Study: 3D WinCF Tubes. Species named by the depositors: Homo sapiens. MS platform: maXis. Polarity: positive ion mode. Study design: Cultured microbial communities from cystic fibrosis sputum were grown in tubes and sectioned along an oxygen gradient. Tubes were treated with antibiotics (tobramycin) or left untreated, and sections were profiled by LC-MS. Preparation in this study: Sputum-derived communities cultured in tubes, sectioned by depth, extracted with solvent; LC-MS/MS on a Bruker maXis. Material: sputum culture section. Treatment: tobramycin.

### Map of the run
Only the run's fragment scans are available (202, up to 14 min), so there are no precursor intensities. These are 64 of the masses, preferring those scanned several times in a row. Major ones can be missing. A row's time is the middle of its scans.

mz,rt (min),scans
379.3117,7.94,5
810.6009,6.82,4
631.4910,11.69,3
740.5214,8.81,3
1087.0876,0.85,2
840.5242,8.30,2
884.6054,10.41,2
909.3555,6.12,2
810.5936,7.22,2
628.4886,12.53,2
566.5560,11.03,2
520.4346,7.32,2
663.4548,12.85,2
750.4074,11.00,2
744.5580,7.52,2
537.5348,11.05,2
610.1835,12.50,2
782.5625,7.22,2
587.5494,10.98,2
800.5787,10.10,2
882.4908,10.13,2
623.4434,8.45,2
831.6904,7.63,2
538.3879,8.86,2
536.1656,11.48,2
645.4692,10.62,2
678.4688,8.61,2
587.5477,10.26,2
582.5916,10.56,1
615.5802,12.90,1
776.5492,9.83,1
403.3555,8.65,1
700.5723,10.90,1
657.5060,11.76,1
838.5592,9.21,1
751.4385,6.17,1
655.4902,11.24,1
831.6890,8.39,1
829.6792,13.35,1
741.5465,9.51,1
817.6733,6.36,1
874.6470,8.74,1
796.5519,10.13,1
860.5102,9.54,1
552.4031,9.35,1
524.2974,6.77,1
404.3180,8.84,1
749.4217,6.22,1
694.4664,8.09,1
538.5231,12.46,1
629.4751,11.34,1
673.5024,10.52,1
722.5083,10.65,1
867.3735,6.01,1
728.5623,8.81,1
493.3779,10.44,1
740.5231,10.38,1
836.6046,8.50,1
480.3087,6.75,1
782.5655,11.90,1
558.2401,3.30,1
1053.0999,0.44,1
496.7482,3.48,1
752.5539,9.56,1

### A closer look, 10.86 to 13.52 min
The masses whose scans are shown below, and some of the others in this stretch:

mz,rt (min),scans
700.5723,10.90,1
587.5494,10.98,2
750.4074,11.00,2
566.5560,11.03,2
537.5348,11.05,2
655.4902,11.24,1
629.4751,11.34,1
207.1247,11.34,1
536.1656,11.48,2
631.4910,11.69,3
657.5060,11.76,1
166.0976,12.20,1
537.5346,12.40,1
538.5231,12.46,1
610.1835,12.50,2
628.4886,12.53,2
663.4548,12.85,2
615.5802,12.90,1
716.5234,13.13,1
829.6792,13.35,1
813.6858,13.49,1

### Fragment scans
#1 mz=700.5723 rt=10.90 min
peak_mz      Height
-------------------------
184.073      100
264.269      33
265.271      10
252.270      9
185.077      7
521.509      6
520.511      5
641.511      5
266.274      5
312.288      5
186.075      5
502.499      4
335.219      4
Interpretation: HexCer 18:1;O2/16:0, C40H77NO8, [M+H]+; hexosylceramide by its class-specific fragments.
Peak formulas, by exact mass:
- 521.509 = C38H65+
- 520.511 = C34H66NO2+
- 502.499 = C34H64NO+
- 335.219 = C20H31O4+
- 312.288 = C19H38NO2+
- 264.269 = C18H34N+
- 252.270 = C17H34N+

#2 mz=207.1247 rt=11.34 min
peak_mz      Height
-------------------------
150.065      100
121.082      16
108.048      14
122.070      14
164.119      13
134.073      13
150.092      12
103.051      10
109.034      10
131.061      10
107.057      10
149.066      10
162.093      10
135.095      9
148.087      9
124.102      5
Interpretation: Mass differences fit HNCO to 164.119. Candidate ion formulas, none certain: C10H15N4O+ 0.12. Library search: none.

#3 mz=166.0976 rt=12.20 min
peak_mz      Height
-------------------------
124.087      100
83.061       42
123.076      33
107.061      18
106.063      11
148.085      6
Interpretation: Mass differences fit C2H2O to 124.087. By mass alone: 83.061 C4H7N2+. No confident formula. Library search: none.

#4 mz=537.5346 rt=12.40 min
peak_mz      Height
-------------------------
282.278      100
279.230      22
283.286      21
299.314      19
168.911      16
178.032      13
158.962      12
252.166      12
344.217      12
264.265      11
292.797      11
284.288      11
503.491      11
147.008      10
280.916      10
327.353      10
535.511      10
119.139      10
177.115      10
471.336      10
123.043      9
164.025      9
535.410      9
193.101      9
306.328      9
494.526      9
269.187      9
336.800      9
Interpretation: Ion formula probably C34H69N2O2+. A better scan would help confirm this.
Structure candidates for C34H68N2O2 [M+H]+, most likely first:
- N-[2-(hexadecanoylamino)ethyl]hexadecanamide, CCCCCCCCCCCCCCCC(=O)NCCNC(=O)CCCCCCCCCCCCCCC 0.24
- none of these 0.76
Peak formulas, by exact mass:
- 503.491 = C33H63N2O+
- 494.526 = C33H68NO+ loss of HNCO
- 282.278 = C18H36NO+
- 279.230 = C18H31O2+
- 264.265 = C18H34N+
- 123.043 = C7H7O2+

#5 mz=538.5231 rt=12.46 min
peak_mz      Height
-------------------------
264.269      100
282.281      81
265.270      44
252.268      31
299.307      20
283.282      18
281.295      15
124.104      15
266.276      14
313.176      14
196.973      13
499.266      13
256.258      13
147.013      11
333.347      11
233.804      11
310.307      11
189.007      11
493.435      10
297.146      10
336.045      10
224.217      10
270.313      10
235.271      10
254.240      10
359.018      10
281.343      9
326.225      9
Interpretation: Tentatively the lipid Cer 34:1;O2 (C34H67NO3, [M+H]+). Much of the strong signal is not assigned to this ion.

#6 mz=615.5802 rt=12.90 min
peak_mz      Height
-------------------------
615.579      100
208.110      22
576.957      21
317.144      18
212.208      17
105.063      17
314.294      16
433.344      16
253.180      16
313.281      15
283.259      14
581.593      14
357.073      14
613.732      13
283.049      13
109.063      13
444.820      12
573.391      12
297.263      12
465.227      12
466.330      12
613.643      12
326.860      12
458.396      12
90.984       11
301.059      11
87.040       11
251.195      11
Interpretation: Ion formula probably C38H76N2NaO2+. This ion alone may not settle the call. Much of the strong signal is not assigned to this ion.

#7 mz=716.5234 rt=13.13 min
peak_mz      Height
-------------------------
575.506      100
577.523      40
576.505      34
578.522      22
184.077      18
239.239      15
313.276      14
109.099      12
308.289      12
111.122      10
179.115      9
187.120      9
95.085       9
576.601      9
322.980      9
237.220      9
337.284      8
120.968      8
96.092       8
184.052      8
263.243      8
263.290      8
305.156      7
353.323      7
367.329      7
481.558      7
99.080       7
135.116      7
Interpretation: Composition C39H75NO8P+; not identified further.
Peak formulas, by exact mass:
- 576.505 = C33H71NO4P+
- 575.506 = C37H67O4+
- 337.284 = C18H42O3P+
- 237.220 = C16H29O+
- 135.116 = C10H15+
- 120.968 = C2H2O4P+
- 99.080 = C6H11O+
- 95.085 = C7H11+

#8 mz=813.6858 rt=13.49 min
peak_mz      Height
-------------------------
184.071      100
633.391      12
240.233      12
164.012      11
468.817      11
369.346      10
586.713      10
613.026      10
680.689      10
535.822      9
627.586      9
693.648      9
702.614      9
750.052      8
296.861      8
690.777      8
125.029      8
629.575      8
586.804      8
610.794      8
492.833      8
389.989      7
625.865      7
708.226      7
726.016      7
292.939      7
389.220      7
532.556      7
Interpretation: sphingomyelin; SM 42:2;O2; C47H93N2O6P; [M+H]+.
Peak formulas, by exact mass:
- 702.614 = C41H85NO5P+
- 680.689 = C44H90NO3+
- 369.346 = C22H45N2O2+
- 240.233 = C15H30NO+

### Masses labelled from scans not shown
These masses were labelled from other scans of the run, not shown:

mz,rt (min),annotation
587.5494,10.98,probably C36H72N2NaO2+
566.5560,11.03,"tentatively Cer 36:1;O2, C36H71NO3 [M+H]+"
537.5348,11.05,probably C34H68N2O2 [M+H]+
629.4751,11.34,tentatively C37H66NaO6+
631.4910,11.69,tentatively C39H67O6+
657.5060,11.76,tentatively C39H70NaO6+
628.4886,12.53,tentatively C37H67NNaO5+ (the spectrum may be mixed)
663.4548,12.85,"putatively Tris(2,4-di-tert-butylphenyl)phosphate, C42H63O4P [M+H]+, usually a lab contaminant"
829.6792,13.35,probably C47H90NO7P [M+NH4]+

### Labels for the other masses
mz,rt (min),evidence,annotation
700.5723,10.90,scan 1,"HexCer 18:1;O2/16:0, C40H77NO8 [M+H]+"
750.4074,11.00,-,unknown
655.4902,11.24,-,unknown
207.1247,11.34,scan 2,unknown
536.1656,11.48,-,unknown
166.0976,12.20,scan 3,unknown
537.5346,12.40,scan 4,tentatively C34H69N2O2+
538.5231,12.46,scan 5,"tentatively Cer 34:1;O2, C34H67NO3 [M+H]+ (the spectrum may be mixed)"
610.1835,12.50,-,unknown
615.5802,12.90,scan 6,tentatively C38H76N2NaO2+ (the spectrum may be mixed)
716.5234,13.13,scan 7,C39H75NO8P+
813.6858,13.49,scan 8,"SM 42:2;O2, C47H93N2O6P [M+H]+"